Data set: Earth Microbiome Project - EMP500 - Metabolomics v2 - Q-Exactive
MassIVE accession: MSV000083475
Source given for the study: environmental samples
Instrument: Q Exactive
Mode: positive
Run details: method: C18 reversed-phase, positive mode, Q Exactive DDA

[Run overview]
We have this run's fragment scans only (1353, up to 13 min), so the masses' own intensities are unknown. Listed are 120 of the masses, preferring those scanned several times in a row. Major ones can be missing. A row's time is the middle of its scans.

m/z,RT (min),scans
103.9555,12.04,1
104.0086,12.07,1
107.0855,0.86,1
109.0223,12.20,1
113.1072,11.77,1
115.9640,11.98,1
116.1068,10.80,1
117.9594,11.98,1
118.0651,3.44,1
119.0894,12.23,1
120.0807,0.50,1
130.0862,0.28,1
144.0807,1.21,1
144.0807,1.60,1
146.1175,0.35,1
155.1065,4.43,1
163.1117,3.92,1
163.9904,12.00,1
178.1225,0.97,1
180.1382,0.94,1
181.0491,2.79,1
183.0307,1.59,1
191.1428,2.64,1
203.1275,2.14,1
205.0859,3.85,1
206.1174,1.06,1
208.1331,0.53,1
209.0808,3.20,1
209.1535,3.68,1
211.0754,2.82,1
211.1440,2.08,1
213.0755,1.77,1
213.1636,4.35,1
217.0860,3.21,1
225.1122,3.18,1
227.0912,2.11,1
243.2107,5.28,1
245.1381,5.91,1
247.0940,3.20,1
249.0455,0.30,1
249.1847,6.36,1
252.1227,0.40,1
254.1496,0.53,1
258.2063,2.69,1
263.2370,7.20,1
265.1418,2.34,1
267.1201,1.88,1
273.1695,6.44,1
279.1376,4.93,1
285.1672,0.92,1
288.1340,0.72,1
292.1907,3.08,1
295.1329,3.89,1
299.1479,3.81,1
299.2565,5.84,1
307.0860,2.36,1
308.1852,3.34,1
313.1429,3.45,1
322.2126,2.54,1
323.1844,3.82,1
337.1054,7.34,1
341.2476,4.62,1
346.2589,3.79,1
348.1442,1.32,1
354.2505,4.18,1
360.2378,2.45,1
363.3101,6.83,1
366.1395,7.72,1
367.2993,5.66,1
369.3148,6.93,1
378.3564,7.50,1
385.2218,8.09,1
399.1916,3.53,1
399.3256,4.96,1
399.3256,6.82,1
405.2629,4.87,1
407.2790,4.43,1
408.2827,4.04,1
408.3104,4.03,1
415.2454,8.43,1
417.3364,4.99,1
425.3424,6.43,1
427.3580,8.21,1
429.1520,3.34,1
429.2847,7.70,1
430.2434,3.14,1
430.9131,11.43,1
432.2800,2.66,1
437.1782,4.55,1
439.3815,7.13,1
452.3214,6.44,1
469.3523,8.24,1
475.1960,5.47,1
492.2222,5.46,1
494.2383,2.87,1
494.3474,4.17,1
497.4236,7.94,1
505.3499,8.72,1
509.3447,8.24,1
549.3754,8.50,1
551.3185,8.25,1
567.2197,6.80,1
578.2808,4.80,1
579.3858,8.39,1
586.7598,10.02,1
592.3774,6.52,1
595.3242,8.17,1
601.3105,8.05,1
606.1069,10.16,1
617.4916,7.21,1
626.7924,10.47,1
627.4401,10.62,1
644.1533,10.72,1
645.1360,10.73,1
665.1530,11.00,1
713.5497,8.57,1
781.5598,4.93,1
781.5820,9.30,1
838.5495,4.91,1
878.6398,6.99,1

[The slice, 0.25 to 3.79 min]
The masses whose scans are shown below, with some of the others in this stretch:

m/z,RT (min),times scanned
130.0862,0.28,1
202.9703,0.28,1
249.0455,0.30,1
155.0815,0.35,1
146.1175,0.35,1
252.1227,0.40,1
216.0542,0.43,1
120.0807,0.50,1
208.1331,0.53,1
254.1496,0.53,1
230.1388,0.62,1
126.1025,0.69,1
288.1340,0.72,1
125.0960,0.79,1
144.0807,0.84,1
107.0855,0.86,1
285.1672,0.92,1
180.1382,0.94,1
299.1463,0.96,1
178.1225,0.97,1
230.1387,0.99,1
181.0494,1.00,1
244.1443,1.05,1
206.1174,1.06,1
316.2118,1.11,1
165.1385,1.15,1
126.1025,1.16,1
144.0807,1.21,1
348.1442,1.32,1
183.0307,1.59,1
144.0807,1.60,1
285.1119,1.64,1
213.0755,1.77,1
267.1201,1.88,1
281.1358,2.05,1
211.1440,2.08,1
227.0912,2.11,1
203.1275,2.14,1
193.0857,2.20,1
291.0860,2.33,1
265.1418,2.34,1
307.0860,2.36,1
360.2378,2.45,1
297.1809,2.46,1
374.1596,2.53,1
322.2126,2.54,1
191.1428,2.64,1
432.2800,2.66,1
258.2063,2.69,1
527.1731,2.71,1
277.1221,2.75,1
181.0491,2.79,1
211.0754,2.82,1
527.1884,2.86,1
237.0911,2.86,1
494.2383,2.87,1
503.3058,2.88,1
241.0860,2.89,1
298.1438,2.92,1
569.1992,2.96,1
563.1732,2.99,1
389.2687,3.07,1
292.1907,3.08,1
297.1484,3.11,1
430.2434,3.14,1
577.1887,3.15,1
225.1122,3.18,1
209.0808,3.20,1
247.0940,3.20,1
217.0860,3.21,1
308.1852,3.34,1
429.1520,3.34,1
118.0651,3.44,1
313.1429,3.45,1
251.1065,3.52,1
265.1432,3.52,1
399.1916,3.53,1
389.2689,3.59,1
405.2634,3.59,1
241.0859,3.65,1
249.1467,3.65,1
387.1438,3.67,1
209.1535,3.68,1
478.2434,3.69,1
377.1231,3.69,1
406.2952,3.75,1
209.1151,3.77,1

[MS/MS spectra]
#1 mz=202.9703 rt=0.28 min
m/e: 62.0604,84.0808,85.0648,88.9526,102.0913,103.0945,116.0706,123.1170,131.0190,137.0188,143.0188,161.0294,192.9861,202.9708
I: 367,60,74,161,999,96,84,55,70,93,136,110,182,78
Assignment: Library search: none. No confident formula.

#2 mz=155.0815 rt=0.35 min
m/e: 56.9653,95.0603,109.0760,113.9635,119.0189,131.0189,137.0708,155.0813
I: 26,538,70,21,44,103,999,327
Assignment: Likely formula C7H10N2O2 ([M+H]+, ion C7H11N2O2+). (p = 0.99).
Candidates for C7H10N2O2 [M+H]+, with the chance of each:
  3-(1-methylimidazol-4-yl)propanoic acid, Cn1cnc(CCC(=O)O)c1 (0.10)
  other (0.90)
Peak formulas, by exact mass:
  155.0813 = precursor
  137.0708 = C7H9N2O+ (H2O lost)
  109.0760 = C6H9N2+ (CH2O2 lost)
  95.0603 = C5H7N2+ (C2H4O2 lost)

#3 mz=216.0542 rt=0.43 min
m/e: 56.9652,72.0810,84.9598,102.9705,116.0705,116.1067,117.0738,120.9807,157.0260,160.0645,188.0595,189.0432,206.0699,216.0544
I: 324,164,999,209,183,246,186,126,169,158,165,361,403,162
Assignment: Likely calcium adduct ion: CaC7H14NO4+. (p = 0.83)

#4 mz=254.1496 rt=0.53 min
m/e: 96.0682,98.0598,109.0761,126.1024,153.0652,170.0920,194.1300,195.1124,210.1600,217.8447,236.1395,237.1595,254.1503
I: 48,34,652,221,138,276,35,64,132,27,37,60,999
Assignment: Likely formula C12H19N3O3 ([M+H]+, ion C12H20N3O3+). (p = 0.96). Class: Carboxylic acids and derivatives.
Candidates for C12H19N3O3 [M+H]+, with the chance of each:
  CCCCC(=O)NC(Cc1cncn1C)C(=O)O (in silico) (0.17)
  CC(C)CC(=O)NC(Cc1cncn1C)C(=O)O (in silico) (0.07)
  other (0.76)
Peak formulas, by exact mass:
  254.1503 = precursor
  236.1395 = C12H18N3O2+ (H2O lost)
  210.1600 = C11H20N3O+ (CO2 lost)
  195.1124 = C10H15N2O2+ (C2H5NO lost)
  170.0920 = C7H12N3O2+ (C5H8O lost)
  153.0652 = C7H9N2O2+ (C5H11NO lost)
  126.1024 = C6H12N3+ (C6H8O3 lost)
  109.0761 = C6H9N2+ (C6H11NO3 lost)
  98.0598 = C5H8NO+ (C7H12N2O2 lost)

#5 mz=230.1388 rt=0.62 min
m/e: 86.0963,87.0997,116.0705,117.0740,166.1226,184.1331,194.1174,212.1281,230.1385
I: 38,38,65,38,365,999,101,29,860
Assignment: Likely formula C11H19NO4 ([M+H]+, ion C11H20NO4+). (p = 0.98). Class: Carboxylic acids and derivatives.
Candidates for C11H19NO4 [M+H]+, with the chance of each:
  1-(5-carboxypentyl)pyrrolidine-2-carboxylic acid, O=C(O)CCCCCN1CCCC1C(=O)O (0.24)
  CC(C)CC(C(=O)O)N1CCCC1C(=O)O (0.13)
  O=C(O)CCCC(NC1CCCC1)C(=O)O (0.05)
  C=CCCCNC(CCCC(=O)O)C(=O)O (in silico) (0.03)
  other (0.55)
Peak formulas, by exact mass:
  230.1385 = precursor
  194.1174 = C11H16NO2+ (2 H2O lost)
  184.1331 = C10H18NO2+ (CH2O2 lost)
  166.1226 = C10H16NO+ (CH2O2 + H2O lost)
  116.0705 = C5H10NO2+ (C6H10O2 lost)

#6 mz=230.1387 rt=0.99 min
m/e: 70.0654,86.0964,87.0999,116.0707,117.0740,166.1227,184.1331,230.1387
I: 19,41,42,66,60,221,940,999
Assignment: Likely formula C11H19NO4 ([M+H]+, ion C11H20NO4+). (p = 0.94). Class: Carboxylic acids and derivatives.
Peak formulas, by exact mass:
  230.1387 = precursor
  184.1331 = C10H18NO2+ (CH2O2 lost)
  166.1227 = C10H16NO+ (CH2O2 + H2O lost)
  116.0707 = C5H10NO2+ (C6H10O2 lost)
  86.0964 = C5H12N+ (C6H8O4 lost)

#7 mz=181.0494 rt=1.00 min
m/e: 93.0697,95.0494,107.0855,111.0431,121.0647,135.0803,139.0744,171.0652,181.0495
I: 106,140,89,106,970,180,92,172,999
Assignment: Likely formula C9H8O4 ([M+H]+, ion C9H9O4+). (p = 0.97).
Candidates for C9H8O4 [M+H]+, with the chance of each:
  Aspirin, CC(=O)Oc1ccccc1C(=O)O (0.15)
  other (0.85)
Peak formulas, by exact mass:
  181.0495 = precursor
  111.0431 = C6H7O2+ (C3H2O2 lost)
  95.0494 = C6H7O+ (C3H2O3 lost)
  93.0697 = C7H9+ (C2O4 lost)

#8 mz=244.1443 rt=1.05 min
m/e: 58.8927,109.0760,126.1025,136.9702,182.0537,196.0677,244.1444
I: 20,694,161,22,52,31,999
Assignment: Likely formula C14H17N3O ([M+H]+, ion C14H18N3O+). (p = 0.93).
Peak formulas, by exact mass:
  244.1444 = precursor
  126.1025 = C6H12N3+ (C8H6O lost)
  109.0760 = C6H9N2+ (C8H9NO lost)

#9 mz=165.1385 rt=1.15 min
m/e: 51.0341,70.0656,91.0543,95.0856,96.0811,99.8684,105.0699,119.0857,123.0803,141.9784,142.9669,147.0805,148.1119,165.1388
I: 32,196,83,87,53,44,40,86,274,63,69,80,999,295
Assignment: Likely formula C10H16N2 ([M+H]+, ion C10H17N2+). (p = 0.73).
Peak formulas, by exact mass:
  165.1388 = precursor
  148.1119 = C10H14N+ (NH3 lost)
  119.0857 = C9H11+ (CH6N2 lost)
  105.0699 = C8H9+ (C2H8N2 lost)
  96.0811 = C6H10N+ (C4H7N lost)
  95.0856 = C7H11+ (C3H6N2 lost)
  91.0543 = C7H7+ (C3H10N2 lost)
  70.0656 = C4H8N+ (C6H9N lost)

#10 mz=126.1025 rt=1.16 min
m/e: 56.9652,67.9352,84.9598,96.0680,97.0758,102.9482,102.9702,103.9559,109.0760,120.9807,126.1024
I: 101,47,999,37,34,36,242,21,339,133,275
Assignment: Ion formula probably C6H12N3+. This spectrum alone may not be enough to confirm it. Some main peaks are unassigned, so the spectrum may be mixed.

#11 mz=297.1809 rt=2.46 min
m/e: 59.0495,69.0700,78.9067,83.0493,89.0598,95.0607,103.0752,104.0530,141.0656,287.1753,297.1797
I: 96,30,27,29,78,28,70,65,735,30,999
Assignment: Ion formula probably C15H25N2O4+. (p = 0.65).
Peak formulas, by exact mass:
  297.1797 = precursor
  141.0656 = C6H9N2O2+ (C9H16O2 lost)
  103.0752 = C5H11O2+ (C10H14N2O2 lost)
  69.0700 = C5H9+
  59.0495 = C3H7O+

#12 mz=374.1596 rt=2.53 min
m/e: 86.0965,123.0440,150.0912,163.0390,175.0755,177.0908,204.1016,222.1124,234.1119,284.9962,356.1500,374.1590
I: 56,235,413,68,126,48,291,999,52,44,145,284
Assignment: Likely formula C20H23NO6 ([M+H]+, ion C20H24NO6+). (p = 0.97). Class: Flavonoids.
Candidates for C20H23NO6 [M+H]+, with the chance of each:
  Oc1ccc(C2Oc3cc(O)c(C4CCCCN4)c(O)c3CC2O)cc1O (in silico) (0.08)
  Oc1ccc(C2Oc3c(c(O)cc(O)c3C3CCCCN3)CC2O)cc1O (in silico) (0.04)
  other (0.88)
Peak formulas, by exact mass:
  374.1590 = precursor
  356.1500 = C20H22NO5+ (H2O lost)
  234.1119 = C13H16NO3+ (C7H8O3 lost)
  222.1124 = C12H16NO3+ (C8H8O3 lost)
  204.1016 = C12H14NO2+ (C8H10O4 lost)
  177.0908 = C11H13O2+ (C9H11NO4 lost)
  175.0755 = C11H11O2+ (C9H13NO4 lost)
  163.0390 = C9H7O3+
  150.0912 = C9H12NO+
  123.0440 = C7H7O2+
  86.0965 = C5H12N+

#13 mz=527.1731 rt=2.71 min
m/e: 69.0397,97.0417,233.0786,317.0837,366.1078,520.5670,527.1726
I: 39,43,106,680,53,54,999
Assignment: Composition C22H32NaO13+; not identified further. (p = 0.92).
Candidates for C22H32O13 [M+Na]+, with the chance of each:
  COc1cc(C=CCO)cc(OC)c1OC1OC(CO)C(O)C(O)C1OC1OCC(O)(CO)C1O (0.17)
  COc1cc(C=CCO)cc(OC)c1OC1OCC(O)(COC2OC(CO)C(O)C(O)C2O)C1O (0.07)
  COc1cc(C=CCO)cc(OC2OC(CO)C(O)C(O)C2OC2OCC(O)(CO)C2O)c1OC (0.06)
  COc1cc(C=CCO)cc(OC)c1OC1OC(COC2OCC(O)(CO)C2O)C(O)C(O)C1O (0.06)
  other (0.64)
Peak formulas, by exact mass:
  527.1726 = precursor
  317.0837 = C11H18NaO9+
  233.0786 = C11H14NaO4+

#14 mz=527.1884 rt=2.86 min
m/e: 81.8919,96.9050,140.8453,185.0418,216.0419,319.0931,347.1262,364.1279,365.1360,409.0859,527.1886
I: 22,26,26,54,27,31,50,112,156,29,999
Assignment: Likely formula C26H32O10 ([M+Na]+, ion C26H32NaO10+). (p = 0.94).
Peak formulas, by exact mass:
  527.1886 = precursor
  365.1360 = C20H22NaO5+ (C6H10O5 lost)
  364.1279 = C20H21NaO5+•
  347.1262 = C20H20NaO4+ (C6H12O6 lost)
  319.0931 = C18H16NaO4+
  216.0419 = C12H8O4+•
  185.0418 = C6H10NaO5+

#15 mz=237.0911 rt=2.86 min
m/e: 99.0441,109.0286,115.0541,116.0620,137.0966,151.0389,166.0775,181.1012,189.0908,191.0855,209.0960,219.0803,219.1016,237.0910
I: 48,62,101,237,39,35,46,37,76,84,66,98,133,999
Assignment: Composition C16H13O2+; not identified further. (p = 0.99).
Peak formulas, by exact mass:
  237.0910 = precursor
  219.0803 = C16H11O+ (H2O lost)
  209.0960 = C15H13O+ (CO lost)
  191.0855 = C15H11+ (CH2O2 lost)
  181.1012 = C14H13+ (C2O2 lost)
  166.0775 = C13H10+•
  116.0620 = C9H8+•
  115.0541 = C9H7+ (C7H6O2 lost)
  109.0286 = C6H5O2+ (C10H8 lost)
  99.0441 = C5H7O2+ (C11H6 lost)

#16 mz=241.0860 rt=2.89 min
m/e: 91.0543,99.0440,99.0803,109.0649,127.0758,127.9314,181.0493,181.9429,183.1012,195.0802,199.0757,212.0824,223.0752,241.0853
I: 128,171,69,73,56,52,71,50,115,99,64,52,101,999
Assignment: Composition C15H13O3+; not identified further. (p = 0.98).
Peak formulas, by exact mass:
  241.0853 = precursor
  223.0752 = C15H11O2+ (H2O lost)
  212.0824 = C14H12O2+•
  199.0757 = C13H11O2+ (C2H2O lost)
  195.0802 = C14H11O+ (CH2O2 lost)
  109.0649 = C7H9O+ (C8H4O2 lost)
  99.0440 = C5H7O2+ (C10H6O lost)
  91.0543 = C7H7+ (C8H6O3 lost)

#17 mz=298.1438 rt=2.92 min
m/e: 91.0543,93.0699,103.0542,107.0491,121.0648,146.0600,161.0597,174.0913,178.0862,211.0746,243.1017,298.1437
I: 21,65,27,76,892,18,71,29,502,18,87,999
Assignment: Composition C18H20NO3+; not identified further. (p = 0.99).
Peak formulas, by exact mass:
  298.1437 = precursor
  243.1017 = C15H15O3+ (C3H5N lost)
  178.0862 = C10H12NO2+ (C8H8O lost)
  161.0597 = C10H9O2+ (C8H11NO lost)
  121.0648 = C8H9O+ (C10H11NO2 lost)
  107.0491 = C7H7O+ (C11H13NO2 lost)
  93.0699 = C7H9+

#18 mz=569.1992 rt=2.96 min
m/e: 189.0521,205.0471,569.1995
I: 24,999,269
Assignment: Composition C28H34NaO11+; not identified further. (p = 0.91).
Peak formulas, by exact mass:
  569.1995 = precursor
  205.0471 = C9H10NaO4+

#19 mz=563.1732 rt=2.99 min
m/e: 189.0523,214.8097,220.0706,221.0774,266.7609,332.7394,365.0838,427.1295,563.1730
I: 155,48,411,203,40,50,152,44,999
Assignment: Likely formula C25H32O13 ([M+Na]+, ion C25H32NaO13+). (p = 0.96).
Peak formulas, by exact mass:
  563.1730 = precursor
  365.0838 = C15H18NaO9+ (C10H14O4 lost)
  221.0774 = C10H14NaO4+
  220.0706 = C10H13NaO4+•
  189.0523 = C9H10NaO3+

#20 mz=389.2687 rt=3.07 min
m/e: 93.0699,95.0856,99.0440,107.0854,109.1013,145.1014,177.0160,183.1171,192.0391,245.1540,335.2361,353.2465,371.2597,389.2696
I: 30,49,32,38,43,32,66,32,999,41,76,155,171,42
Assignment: Ion formula probably C24H37O4+. Some main peaks are unassigned, so the spectrum may be mixed.

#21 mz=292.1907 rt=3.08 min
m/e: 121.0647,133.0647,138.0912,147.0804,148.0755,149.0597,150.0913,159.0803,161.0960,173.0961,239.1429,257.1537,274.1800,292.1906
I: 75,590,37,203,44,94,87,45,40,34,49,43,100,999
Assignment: Composition C17H26NO3+; not identified further. (p = 1.00).
Peak formulas, by exact mass:
  292.1906 = precursor
  274.1800 = C17H24NO2+ (H2O lost)
  257.1537 = C17H21O2+ (H2O + NH3 lost)
  239.1429 = C17H19O+ (2 H2O + NH3 lost)
  173.0961 = C12H13O+ (C5H13NO2 lost)
  161.0960 = C11H13O+ (C6H13NO2 lost)
  159.0803 = C11H11O+ (C6H15NO2 lost)
  150.0913 = C9H12NO+ (C8H14O2 lost)
  149.0597 = C9H9O2+ (C8H17NO lost)
  148.0755 = C9H10NO+ (C8H16O2 lost)
  147.0804 = C10H11O+ (C7H15NO2 lost)
  138.0912 = C8H12NO+ (C9H14O2 lost)
  133.0647 = C9H9O+ (C8H17NO2 lost)
  121.0647 = C8H9O+ (C9H17NO2 lost)

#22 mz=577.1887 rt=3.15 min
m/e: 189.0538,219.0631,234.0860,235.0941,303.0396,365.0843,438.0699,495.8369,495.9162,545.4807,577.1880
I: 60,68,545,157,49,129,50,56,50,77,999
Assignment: Likely formula C26H34O13 ([M+Na]+, ion C26H34NaO13+). (p = 0.95). Class: Tannins.
Candidates for C26H34O13 [M+Na]+, with the chance of each:
  COc1cc(C(=O)OCC2OC(Oc3c(OC)cc(CCCO)cc3OC)C(O)C(O)C2O)cc(OC)c1O (in silico) (0.20)
  other (0.80)
Peak formulas, by exact mass:
  577.1880 = precursor
  365.0843 = C15H18NaO9+
  235.0941 = C11H16NaO4+
  234.0860 = C11H15NaO4+•
  219.0631 = C10H12NaO4+
  189.0538 = C11H9O3+

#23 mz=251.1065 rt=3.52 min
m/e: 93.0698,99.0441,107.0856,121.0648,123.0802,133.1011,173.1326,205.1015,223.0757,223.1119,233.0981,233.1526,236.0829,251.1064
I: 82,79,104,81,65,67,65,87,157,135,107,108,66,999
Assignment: Composition C17H15O2+; not identified further.

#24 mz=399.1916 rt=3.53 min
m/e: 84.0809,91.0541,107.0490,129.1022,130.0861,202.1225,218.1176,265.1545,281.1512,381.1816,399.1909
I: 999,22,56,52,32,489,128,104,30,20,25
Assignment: Likely formula C22H26N2O5 ([M+H]+, ion C22H27N2O5+). (p = 1.00).
Candidates for C22H26N2O5 [M+H]+, with the chance of each:
  O=C(Cc1ccccc1)NCCCCC(NC(=O)Cc1ccc(O)cc1)C(=O)O (in silico) (0.18)
  other (0.82)
Peak formulas, by exact mass:
  399.1909 = precursor
  265.1545 = C14H21N2O3+ (C8H6O2 lost)
  218.1176 = C13H16NO2+ (C9H11NO3 lost)
  202.1225 = C13H16NO+ (C9H11NO4 lost)
  129.1022 = C6H13N2O+
  107.0490 = C7H7O+
  84.0809 = C5H10N+

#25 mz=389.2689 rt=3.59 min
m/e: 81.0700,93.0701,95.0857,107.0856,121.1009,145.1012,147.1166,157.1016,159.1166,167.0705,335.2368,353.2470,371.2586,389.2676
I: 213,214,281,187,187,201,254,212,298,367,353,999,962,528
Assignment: Likely formula C24H36O4 ([M+H]+, ion C24H37O4+). (p = 0.84). Class: Steroids and steroid derivatives.
Candidates, with the chance of each:
  CC(CCC(=O)O)C1CCC2C3C(=O)C(O)C4CC(O)CCC4(C)C3CCC12C as [M+H-H2O]+ (0.10)
  3beta-Hydroxy-7-oxochol-5-en-24-oic Acid, CC(CCC(=O)O)C1CCC2C3C(=O)C=C4CC(O)CCC4(C)C3CCC12C as [M+H]+ (0.07)
  3beta-Hydroxy-11-oxo-5beta-chol-8-en-24-oic Acid, CC(CCC(=O)O)C1CCC2C3=C(C(=O)CC21C)C1(C)CCC(O)CC1CC3 as [M+H]+ (0.07)
  9(11),(5beta)-Cholenic acid-3alpha-ol-12-one, CC(CCC(=O)O)C1CCC2C3CCC4CC(O)CCC4(C)C3=CC(=O)C12C as [M+H]+ (0.05)
  3,6-Diketocholanic acid, CC(CCC(=O)O)C1CCC2C3CC(=O)C4CC(=O)CCC4(C)C3CCC12C as [M+H]+ (0.04)
  other (0.67)
Peak formulas, by exact mass:
  389.2676 = precursor
  371.2586 = C24H35O3+ (H2O lost)
  353.2470 = C24H33O2+ (2 H2O lost)
  335.2368 = C24H31O+ (3 H2O lost)
  167.0705 = C9H11O3+
  159.1166 = C12H15+
  157.1016 = C12H13+
  147.1166 = C11H15+
  145.1012 = C11H13+
  121.1009 = C9H13+
  107.0856 = C8H11+
  95.0857 = C7H11+
  93.0701 = C7H9+
  81.0700 = C6H9+

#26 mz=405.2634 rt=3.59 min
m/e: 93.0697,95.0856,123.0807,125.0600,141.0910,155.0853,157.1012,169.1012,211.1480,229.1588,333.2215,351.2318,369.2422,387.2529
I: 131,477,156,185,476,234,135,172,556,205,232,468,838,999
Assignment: Likely formula C24H36O5 ([M+H]+, ion C24H37O5+). (p = 0.82). Class: Steroids and steroid derivatives.
Candidates for C24H36O5 [M+H]+, with the chance of each:
  7beta-hydroxy-3,12-dioxo-5beta-cholan-24-oate, CC(CCC(=O)O)C1CCC2C3C(O)CC4CC(=O)CCC4(C)C3CC(=O)C12C (0.07)
  3alpha,11-Dihydroxy-12-oxo-5beta-chol-9(11)-en-24-oic Acid, CC(CCC(=O)O)C1CCC2C3CCC4CC(O)CCC4(C)C3=C(O)C(=O)C12C (0.04)
  6,7-diketolithocholic acid, CC(CCC(=O)O)C1CCC2C3C(=O)C(=O)C4CC(O)CCC4(C)C3CCC12C (0.04)
  CC(CCC(=O)O)C1CC(=O)C2=C3CCC4CC(O)CCC4(C)C3CC(O)C21C (0.03)
  other (0.82)
Peak formulas, by exact mass:
  387.2529 = C24H35O4+ (H2O lost)
  369.2422 = C24H33O3+ (2 H2O lost)
  351.2318 = C24H31O2+ (3 H2O lost)
  333.2215 = C24H29O+
  229.1588 = C16H21O+ (C8H16O4 lost)
  211.1480 = C16H19+ (C8H18O5 lost)
  169.1012 = C13H13+
  157.1012 = C12H13+
  155.0853 = C12H11+
  141.0910 = C8H13O2+
  125.0600 = C7H9O2+
  123.0807 = C8H11O+
  95.0856 = C7H11+
  93.0697 = C7H9+

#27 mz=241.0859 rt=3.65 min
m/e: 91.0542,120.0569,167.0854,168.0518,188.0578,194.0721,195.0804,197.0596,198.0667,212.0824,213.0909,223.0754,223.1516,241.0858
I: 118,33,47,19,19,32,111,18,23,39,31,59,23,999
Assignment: Likely formula C15H12O3 ([M+H]+, ion C15H13O3+). (p = 0.77).
Peak formulas, by exact mass:
  241.0858 = precursor
  223.0754 = C15H11O2+ (H2O lost)
  213.0909 = C14H13O2+ (CO lost)
  212.0824 = C14H12O2+•
  198.0667 = C13H10O2+•
  197.0596 = C13H9O2+ (C2H4O lost)
  195.0804 = C14H11O+ (CH2O2 lost)
  194.0721 = C14H10O+•
  167.0854 = C13H11+ (C2H2O3 lost)
  120.0569 = C8H8O+•
  91.0542 = C7H7+ (C8H6O3 lost)

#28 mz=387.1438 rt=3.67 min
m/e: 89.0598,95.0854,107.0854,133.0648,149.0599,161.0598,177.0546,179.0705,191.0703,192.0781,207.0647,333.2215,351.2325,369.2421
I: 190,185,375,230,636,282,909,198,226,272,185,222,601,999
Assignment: Ion formula probably C21H23O7+. (p = 0.53).
Candidates for C21H24O8 [M+H-H2O]+, with the chance of each:
  Nitidanin, COc1cc(C2Oc3cc(C=CCO)cc(OC)c3OC2CO)cc(OC)c1O (0.14)
  Mallotophenone, COc1c(C)c(O)c(C(C)=O)c(O)c1Cc1c(O)c(C(C)=O)c(O)c(C)c1OC (0.03)
  other (0.83)
Peak formulas, by exact mass:
  207.0647 = C11H11O4+ (C10H12O3 lost)
  192.0781 = C11H12O3+•
  191.0703 = C11H11O3+ (C10H12O4 lost)
  179.0705 = C10H11O3+
  177.0546 = C10H9O3+
  161.0598 = C10H9O2+
  149.0599 = C9H9O2+
  133.0648 = C9H9O+
  107.0854 = C8H11+
  95.0854 = C7H11+
  89.0598 = C4H9O2+

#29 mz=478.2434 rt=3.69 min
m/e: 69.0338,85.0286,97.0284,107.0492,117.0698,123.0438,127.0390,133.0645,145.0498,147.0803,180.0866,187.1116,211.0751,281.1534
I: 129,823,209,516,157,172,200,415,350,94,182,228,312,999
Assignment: Composition C25H36NO8+; not identified further. (p = 1.00).
Peak formulas, by exact mass:
  281.1534 = C19H21O2+ (C6H15NO6 lost)
  211.0751 = C14H11O2+
  187.1116 = C13H15O+
  180.0866 = C6H14NO5+
  147.0803 = C10H11O+
  145.0498 = C6H9O4+
  133.0645 = C9H9O+
  127.0390 = C6H7O3+
  123.0438 = C7H7O2+
  117.0698 = C9H9+
  107.0492 = C7H7O+
  97.0284 = C5H5O2+
  85.0286 = C4H5O2+
  69.0338 = C4H5O+

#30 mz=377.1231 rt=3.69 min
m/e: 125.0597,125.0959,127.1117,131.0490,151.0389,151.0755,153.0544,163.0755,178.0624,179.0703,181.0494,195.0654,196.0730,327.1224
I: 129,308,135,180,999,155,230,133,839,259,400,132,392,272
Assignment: Likely formula C19H20O8 ([M+H]+, ion C19H21O8+). (p = 0.84).
Peak formulas, by exact mass:
  196.0730 = C10H12O4+•
  195.0654 = C10H11O4+ (C9H10O4 lost)
  181.0494 = C9H9O4+ (C10H12O4 lost)
  179.0703 = C10H11O3+ (C9H10O5 lost)
  178.0624 = C10H10O3+•
  163.0755 = C10H11O2+
  153.0544 = C8H9O3+
  151.0755 = C9H11O2+
  151.0389 = C8H7O3+
  131.0490 = C9H7O+
  127.1117 = C8H15O+
  125.0959 = C8H13O+
  125.0597 = C7H9O2+

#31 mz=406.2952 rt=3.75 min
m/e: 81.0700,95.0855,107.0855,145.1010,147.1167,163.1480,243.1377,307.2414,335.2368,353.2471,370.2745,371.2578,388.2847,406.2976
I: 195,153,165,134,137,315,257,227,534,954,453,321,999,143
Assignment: Level 3: related to the [M+H]+ ion of 3-alpha-7-beta-12-keto, CC(CCC(=O)O)C1CCC2C3C(O)CC4CC(O)CCC4(C)C3CC(=O)C12C, with +HN -O (-0.9840 Da). Formula C24H39NO4, [M+H]+. The scaffold is a hypothesis.
Peak formulas, by exact mass:
  406.2976 = precursor
  388.2847 = C24H38NO3+ (H2O lost)
  371.2578 = C24H35O3+ (H2O + NH3 lost)
  370.2745 = C24H36NO2+ (2 H2O lost)
  353.2471 = C24H33O2+ (2 H2O + NH3 lost)
  335.2368 = C24H31O+
  307.2414 = C23H31+
  147.1167 = C11H15+
  145.1010 = C11H13+
  107.0855 = C8H11+
  95.0855 = C7H11+
  81.0700 = C6H9+

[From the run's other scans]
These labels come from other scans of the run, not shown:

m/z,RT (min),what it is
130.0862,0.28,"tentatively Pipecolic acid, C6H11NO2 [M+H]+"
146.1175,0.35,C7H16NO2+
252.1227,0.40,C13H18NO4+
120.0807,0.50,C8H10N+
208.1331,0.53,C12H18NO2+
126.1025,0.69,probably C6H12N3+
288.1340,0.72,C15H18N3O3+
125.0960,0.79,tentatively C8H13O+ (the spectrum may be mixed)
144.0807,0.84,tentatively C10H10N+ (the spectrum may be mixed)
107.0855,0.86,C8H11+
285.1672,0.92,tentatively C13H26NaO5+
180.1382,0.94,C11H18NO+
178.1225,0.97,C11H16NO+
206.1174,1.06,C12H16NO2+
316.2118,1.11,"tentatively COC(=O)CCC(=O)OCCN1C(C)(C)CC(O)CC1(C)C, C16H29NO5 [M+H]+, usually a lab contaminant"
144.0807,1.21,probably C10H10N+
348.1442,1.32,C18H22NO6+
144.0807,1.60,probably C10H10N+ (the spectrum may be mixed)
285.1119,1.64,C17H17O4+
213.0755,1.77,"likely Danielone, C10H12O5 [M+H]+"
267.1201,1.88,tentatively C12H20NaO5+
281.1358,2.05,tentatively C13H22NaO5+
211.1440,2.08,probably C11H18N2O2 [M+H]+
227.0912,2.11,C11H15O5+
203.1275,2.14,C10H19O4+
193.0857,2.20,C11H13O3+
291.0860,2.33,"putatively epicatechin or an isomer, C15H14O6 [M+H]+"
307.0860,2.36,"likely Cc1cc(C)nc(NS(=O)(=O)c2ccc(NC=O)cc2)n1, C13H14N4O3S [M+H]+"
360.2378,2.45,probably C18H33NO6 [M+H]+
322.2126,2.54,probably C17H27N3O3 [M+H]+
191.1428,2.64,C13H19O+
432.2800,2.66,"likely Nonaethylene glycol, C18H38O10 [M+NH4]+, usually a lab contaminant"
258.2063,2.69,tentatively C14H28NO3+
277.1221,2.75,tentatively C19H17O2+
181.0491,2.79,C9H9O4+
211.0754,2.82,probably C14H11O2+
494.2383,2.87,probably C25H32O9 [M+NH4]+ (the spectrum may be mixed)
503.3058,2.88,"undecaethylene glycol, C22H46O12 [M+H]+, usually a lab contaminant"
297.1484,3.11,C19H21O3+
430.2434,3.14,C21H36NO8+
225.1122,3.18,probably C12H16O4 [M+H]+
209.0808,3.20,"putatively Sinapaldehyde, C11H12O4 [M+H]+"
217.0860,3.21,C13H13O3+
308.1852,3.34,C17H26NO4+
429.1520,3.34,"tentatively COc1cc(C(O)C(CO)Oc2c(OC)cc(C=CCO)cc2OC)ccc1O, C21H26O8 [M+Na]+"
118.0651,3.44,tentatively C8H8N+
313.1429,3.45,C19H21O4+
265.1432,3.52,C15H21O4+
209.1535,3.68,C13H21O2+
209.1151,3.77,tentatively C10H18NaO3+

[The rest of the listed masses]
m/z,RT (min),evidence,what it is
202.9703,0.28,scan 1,unassigned
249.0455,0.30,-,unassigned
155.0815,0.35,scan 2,probably C7H10N2O2 [M+H]+
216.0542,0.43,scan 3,probably a calcium adduct ion
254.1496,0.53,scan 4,probably C12H19N3O3 [M+H]+
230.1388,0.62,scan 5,probably C11H19NO4 [M+H]+
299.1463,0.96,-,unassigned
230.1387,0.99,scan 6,probably C11H19NO4 [M+H]+
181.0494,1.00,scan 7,probably C9H8O4 [M+H]+
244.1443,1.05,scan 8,probably C14H17N3O [M+H]+
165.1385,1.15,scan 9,probably C10H16N2 [M+H]+
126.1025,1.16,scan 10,tentatively C6H12N3+ (the spectrum may be mixed)
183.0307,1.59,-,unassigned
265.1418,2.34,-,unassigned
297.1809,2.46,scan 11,tentatively C15H25N2O4+
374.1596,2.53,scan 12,probably C20H23NO6 [M+H]+
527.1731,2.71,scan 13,C22H32NaO13+
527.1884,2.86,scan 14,probably C26H32O10 [M+Na]+
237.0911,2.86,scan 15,C16H13O2+
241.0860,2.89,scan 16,C15H13O3+
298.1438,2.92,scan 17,C18H20NO3+
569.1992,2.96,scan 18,C28H34NaO11+
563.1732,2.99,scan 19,probably C25H32O13 [M+Na]+
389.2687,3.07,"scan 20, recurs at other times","tentatively C24H37O4+ (the spectrum may be mixed) (perhaps background, or a peak's tail)"
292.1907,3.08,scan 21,C17H26NO3+
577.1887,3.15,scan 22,probably C26H34O13 [M+Na]+
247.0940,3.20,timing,probably [M+Na]+ of the molecule that gives 225.1122 (C12H16O4)
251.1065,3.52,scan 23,probably C17H15O2+
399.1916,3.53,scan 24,probably C22H26N2O5 [M+H]+
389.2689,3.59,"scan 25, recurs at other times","probably C24H36O4 [M+H]+ (perhaps background, or a peak's tail)"
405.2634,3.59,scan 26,probably C24H36O5 [M+H]+
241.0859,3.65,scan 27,probably C15H12O3 [M+H]+
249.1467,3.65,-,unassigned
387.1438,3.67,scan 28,tentatively C21H23O7+
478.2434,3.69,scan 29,C25H36NO8+
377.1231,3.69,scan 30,probably C19H20O8 [M+H]+
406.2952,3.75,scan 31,probably C24H39NO4 [M+H]+

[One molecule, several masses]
- At 3.18 min, 2 masses probably come from one molecule, C12H16O4: 225.1122 [M+H]+ and 247.0940 [M+Na]+.